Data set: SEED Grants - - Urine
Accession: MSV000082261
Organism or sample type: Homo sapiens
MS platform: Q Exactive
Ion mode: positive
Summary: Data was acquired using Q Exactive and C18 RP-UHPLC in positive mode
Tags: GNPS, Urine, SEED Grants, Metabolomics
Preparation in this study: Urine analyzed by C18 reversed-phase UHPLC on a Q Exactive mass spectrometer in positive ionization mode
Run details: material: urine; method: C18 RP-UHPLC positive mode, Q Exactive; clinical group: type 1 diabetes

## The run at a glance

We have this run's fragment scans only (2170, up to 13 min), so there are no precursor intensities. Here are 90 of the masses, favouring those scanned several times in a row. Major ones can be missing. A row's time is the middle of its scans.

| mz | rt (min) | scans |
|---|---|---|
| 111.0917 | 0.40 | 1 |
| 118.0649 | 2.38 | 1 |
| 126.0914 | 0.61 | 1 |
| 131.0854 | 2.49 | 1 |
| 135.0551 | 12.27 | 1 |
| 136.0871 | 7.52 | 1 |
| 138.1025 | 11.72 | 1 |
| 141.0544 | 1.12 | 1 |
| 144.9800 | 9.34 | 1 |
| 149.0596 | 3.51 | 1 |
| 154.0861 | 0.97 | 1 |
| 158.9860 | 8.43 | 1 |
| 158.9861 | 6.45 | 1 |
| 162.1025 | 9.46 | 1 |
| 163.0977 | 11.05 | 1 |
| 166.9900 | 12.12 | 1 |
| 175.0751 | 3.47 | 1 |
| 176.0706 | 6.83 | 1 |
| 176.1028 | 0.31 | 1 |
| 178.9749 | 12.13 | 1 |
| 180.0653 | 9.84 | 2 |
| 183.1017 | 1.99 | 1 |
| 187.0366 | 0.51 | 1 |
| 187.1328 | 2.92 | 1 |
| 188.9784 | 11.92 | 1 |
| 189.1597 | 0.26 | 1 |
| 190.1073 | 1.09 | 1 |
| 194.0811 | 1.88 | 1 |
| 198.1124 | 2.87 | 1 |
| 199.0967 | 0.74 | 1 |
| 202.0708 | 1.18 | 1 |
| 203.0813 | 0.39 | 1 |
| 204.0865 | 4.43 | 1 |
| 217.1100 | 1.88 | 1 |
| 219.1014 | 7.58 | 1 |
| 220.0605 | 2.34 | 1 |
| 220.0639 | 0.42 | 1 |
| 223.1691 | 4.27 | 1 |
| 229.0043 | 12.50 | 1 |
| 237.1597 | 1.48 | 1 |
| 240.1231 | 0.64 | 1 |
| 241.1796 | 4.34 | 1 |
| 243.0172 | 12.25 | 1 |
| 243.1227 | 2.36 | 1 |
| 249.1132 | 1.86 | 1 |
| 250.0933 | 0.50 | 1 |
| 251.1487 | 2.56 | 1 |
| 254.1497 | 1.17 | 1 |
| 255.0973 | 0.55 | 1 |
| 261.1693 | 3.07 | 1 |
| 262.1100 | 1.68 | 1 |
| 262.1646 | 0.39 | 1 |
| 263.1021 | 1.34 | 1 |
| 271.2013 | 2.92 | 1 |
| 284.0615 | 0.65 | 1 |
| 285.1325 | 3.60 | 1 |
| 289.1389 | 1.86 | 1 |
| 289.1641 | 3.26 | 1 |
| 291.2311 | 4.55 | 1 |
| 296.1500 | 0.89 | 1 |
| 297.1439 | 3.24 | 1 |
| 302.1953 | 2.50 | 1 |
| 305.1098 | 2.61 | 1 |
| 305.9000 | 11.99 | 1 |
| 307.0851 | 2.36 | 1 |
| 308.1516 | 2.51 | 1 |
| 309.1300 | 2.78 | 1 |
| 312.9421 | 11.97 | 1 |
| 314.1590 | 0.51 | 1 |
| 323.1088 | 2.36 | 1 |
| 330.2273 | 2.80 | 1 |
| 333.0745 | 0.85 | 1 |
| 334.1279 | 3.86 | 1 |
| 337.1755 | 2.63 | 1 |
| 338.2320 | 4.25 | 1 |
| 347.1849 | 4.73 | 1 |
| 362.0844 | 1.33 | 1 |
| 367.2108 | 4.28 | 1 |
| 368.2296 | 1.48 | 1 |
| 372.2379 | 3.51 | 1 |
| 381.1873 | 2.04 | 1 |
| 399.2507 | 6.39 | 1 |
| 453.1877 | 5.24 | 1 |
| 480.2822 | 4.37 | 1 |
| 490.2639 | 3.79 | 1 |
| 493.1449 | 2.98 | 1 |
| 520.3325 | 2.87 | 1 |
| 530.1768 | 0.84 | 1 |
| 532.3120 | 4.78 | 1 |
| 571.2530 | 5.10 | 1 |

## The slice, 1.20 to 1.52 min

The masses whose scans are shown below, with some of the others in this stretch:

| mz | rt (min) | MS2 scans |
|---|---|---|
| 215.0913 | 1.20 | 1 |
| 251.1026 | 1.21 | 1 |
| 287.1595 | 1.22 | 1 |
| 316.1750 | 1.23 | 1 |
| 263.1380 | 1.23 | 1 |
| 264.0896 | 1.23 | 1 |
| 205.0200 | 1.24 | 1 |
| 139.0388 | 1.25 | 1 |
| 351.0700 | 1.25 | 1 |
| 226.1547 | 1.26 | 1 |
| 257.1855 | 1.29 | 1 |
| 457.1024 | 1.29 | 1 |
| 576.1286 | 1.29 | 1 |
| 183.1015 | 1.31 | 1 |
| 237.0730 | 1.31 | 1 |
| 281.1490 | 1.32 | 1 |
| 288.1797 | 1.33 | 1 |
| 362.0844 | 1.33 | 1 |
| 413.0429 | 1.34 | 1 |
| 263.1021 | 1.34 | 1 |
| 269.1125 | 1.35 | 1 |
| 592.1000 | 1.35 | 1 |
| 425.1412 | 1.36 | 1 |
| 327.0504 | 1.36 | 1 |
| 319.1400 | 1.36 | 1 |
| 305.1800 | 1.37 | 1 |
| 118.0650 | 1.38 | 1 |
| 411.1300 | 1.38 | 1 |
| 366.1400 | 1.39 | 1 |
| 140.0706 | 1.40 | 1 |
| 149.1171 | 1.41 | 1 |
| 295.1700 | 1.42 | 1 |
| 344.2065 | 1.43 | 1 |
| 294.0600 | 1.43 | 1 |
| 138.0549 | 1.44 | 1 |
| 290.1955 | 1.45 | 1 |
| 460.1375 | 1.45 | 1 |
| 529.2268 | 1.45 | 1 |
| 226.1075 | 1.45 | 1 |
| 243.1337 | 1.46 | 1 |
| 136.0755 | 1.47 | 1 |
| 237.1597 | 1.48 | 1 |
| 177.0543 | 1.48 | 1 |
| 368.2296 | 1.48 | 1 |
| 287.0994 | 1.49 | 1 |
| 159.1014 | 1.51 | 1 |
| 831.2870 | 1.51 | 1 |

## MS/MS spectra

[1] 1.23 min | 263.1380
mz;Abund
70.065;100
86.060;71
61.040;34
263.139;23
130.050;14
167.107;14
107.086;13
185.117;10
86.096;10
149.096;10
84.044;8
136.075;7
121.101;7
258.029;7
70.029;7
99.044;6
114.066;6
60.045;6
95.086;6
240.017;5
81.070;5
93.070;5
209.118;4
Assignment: Ion formula probably C14H19N2O3+. This scan alone may not settle the call.

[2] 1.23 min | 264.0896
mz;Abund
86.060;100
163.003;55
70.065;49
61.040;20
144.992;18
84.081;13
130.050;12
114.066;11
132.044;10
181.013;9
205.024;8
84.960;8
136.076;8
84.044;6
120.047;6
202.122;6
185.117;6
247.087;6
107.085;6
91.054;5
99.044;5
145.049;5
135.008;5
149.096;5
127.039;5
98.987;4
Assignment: Fragments with one fitting formula: 130.050 C5H8NO3+, 86.060 C4H8NO+, 84.081 C5H10N+, 84.044 C4H6NO+, 70.065 C4H8N+. Commonly read as 70.065 (proline immonium), though other structures fit. Formula: undetermined. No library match.

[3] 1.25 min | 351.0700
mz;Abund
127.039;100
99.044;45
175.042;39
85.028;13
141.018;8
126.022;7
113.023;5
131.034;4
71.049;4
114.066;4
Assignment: Fragments with one fitting formula: 113.023 C5H5O3+, 85.028 C4H5O2+. Tentative formulas, best first: C10H16N4O8P+ 0.46. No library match.

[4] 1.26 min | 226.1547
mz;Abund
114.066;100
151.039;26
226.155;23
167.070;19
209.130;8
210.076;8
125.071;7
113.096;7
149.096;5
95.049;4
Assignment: Likely formula C11H19N3O2 ([M+H]+, ion C11H20N3O2+).

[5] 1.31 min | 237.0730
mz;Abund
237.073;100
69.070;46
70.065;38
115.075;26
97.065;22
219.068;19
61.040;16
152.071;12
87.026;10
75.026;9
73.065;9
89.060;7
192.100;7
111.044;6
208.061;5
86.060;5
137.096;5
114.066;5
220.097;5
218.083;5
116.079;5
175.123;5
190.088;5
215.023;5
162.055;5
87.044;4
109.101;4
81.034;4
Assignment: Losses from the precursor: C6H8O6 to 61.040. Fragments with one fitting formula: 89.060 C4H9O2+, 86.060 C4H8NO+, 73.065 C4H9O+, 70.065 C4H8N+, 69.070 C5H9+. Commonly read as 89.060 (polyethylene glycol unit), 70.065 (proline immonium), though other structures fit. Tentative formulas, best first: C8H17N2O2S2+ 0.32. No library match.

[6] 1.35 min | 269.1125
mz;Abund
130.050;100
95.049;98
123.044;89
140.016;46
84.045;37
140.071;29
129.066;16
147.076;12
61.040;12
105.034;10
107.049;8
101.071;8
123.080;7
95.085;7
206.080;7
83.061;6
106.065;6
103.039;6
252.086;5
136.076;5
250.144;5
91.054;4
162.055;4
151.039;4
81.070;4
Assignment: Losses from the precursor: C5H7NO3 to 140.071. Likely formula C12H16N2O5 ([M+H]+, ion C12H17N2O5+). Class: Carboxylic acids and derivatives.

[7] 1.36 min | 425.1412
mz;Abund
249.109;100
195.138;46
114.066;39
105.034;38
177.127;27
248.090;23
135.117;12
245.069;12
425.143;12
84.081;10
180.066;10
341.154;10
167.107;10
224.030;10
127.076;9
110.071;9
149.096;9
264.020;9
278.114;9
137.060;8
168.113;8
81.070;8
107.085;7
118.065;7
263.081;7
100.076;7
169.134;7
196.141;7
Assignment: Losses from the precursor: C6H8O6 to 249.109. Fragments with one fitting formula: 149.096 C10H13O+, 135.117 C10H15+, 127.076 C7H11O2+, 110.071 C5H8N3+, 84.081 C5H10N+. Tentative formulas, best first: C16H21N6O8+ 0.24. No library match.

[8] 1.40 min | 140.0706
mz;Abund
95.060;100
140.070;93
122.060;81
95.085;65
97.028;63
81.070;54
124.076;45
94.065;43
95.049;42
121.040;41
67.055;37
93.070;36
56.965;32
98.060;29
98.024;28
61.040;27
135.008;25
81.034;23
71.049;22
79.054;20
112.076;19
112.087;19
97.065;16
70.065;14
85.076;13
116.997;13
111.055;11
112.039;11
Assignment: Losses from the precursor: H2O to 122.060, C2H2O to 98.060, CH3NO to 95.049, CH2O2 to 94.065. The ion is C7H10NO2+.

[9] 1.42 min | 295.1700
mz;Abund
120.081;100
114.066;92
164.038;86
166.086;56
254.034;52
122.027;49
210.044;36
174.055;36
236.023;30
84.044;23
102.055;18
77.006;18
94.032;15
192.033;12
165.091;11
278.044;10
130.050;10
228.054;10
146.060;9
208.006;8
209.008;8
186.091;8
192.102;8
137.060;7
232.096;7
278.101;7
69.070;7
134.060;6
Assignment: Fragments with one fitting formula: 120.081 C8H10N+, 102.055 C4H8NO2+, 84.044 C4H6NO+, 69.070 C5H9+. Commonly read as 120.081 (phenylalanine immonium), 84.044 (glutamate or glutamine fragment), though other structures fit. Formula: undetermined. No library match.

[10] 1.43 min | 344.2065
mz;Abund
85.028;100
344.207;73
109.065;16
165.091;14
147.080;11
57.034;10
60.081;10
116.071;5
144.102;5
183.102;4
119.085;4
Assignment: acylcarnitine; CAR 10:2;O2; C17H29NO6; [M+H]+.

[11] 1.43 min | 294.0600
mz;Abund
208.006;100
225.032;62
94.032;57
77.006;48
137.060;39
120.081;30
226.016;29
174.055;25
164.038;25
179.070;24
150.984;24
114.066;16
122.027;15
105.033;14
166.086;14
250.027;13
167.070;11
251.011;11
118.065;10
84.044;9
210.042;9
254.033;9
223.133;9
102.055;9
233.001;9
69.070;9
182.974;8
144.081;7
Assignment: Fragments with one fitting formula: 120.081 C8H10N+, 118.065 C8H8N+, 102.055 C4H8NO2+, 84.044 C4H6NO+, 69.070 C5H9+. Commonly read as 120.081 (phenylalanine immonium), though other structures fit. Formula: undetermined. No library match.

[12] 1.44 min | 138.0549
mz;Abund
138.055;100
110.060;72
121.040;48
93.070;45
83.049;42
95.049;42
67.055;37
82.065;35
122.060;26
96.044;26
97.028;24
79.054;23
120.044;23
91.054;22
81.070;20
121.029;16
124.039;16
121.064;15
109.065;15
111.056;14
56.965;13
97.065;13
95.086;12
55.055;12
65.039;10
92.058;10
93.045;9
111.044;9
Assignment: The ion is C7H8NO2+.

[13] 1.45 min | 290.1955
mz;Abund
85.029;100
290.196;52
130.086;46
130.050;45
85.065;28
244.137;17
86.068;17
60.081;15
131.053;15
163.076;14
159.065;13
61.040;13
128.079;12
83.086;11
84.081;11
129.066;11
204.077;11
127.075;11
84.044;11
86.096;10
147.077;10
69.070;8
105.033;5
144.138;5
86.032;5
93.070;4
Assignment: Lipid: CAR 7:0;O (C14H27NO5, [M+H]+). Only the carbons, unsaturation and extra oxygens of the chain are known.

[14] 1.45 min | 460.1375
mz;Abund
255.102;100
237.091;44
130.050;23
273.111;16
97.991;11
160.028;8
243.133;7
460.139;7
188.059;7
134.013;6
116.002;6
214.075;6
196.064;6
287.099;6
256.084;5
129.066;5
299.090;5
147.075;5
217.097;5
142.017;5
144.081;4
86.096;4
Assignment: Fragments with one fitting formula: 130.050 C5H8NO3+, 129.066 C5H9N2O2+. Formula: undetermined. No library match.

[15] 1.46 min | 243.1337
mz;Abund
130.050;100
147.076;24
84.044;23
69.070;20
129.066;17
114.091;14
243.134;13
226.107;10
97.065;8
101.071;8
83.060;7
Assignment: Likely formula C11H18N2O4 ([M+H]+, ion C11H19N2O4+). Class: Carboxylic acids and derivatives.

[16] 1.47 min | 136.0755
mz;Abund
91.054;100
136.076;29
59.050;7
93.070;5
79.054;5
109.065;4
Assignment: The ion is C8H10NO+.

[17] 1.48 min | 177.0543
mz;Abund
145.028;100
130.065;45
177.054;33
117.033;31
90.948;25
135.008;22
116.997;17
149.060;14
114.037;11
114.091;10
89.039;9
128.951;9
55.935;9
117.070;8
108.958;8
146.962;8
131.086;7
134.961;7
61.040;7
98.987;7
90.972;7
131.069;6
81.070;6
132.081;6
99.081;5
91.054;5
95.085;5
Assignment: Losses from the precursor: CO to 149.060, CH4O to 145.028, C3H6 to 135.008, C2H4O2 to 117.033. Likely formula C10H8O3 ([M+H]+, ion C10H9O3+).

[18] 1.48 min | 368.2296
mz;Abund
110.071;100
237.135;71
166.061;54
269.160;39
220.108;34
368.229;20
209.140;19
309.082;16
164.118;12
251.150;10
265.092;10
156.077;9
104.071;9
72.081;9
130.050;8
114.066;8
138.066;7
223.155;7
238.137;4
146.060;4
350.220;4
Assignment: [M+H]+ of C17H29N5O4; a weak lead is CC(C)CC(NC(=O)C(Cc1cnc[nH]1)NC(=O)C(N)C(C)C)C(=O)O or something close to it. Class: Polypeptides.

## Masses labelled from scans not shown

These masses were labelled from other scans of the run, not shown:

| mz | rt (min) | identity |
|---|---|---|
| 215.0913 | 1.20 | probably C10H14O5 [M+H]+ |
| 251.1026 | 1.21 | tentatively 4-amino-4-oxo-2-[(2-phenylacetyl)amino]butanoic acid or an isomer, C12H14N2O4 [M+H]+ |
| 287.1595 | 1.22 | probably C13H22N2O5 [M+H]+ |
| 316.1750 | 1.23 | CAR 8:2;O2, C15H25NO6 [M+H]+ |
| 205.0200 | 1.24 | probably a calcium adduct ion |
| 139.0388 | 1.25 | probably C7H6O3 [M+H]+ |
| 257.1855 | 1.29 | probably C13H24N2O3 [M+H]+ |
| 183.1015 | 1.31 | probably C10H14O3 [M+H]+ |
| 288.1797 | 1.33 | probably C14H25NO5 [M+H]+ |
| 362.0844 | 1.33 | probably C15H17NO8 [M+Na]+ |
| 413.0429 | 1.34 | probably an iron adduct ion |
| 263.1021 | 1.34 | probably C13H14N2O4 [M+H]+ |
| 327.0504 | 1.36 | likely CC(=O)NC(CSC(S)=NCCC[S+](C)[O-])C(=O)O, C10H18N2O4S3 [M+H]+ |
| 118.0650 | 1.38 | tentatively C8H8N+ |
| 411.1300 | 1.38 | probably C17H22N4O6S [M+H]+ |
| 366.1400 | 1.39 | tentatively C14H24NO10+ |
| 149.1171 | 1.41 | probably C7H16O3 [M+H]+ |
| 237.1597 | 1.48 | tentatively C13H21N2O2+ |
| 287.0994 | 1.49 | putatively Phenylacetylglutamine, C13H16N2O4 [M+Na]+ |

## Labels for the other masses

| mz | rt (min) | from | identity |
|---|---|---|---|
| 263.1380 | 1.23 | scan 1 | tentatively C14H19N2O3+ |
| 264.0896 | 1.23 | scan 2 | unassigned |
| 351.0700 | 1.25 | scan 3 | unassigned |
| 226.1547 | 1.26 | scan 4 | probably C11H19N3O2 [M+H]+ |
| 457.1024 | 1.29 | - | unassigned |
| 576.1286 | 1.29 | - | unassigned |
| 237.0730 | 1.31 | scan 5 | unassigned |
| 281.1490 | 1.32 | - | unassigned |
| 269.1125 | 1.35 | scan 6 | probably C12H16N2O5 [M+H]+ |
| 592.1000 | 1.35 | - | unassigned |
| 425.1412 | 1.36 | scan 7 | unassigned |
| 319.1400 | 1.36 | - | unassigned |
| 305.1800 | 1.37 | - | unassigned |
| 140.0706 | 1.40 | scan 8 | C7H10NO2+ |
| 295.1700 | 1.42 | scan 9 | unassigned |
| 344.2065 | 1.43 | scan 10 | CAR 10:2;O2, C17H29NO6 [M+H]+ |
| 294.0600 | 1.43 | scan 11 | unassigned |
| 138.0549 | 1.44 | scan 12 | C7H8NO2+ |
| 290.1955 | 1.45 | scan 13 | CAR 7:0;O, C14H27NO5 [M+H]+ |
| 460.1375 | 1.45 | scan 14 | unassigned |
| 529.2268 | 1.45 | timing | probably [2M+H]+ of the molecule that gives 287.0994 (putatively Phenylacetylglutamine) |
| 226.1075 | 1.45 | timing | probably [M+H-NH3]+ of the molecule that gives 243.1337 (C11H18N2O4) |
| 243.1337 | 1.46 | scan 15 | probably C11H18N2O4 [M+H]+ |
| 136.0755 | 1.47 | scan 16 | C8H10NO+ |
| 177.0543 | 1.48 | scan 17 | probably C10H8O3 [M+H]+ |
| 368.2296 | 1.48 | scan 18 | tentatively CC(C)CC(NC(=O)C(Cc1cnc[nH]1)NC(=O)C(N)C(C)C)C(=O)O or an isomer, C17H29N5O4 [M+H]+ |
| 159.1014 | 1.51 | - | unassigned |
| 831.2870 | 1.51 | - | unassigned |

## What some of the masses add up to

- At 1.46 min, 2 masses probably come from one molecule, C11H18N2O4: 243.1337 [M+H]+ and 226.1075 [M+H-NH3]+.
- At 1.49 min, 2 masses probably come from one molecule, putatively Phenylacetylglutamine (C13H16N2O4): 287.0994 [M+Na]+ and 529.2268 [2M+H]+.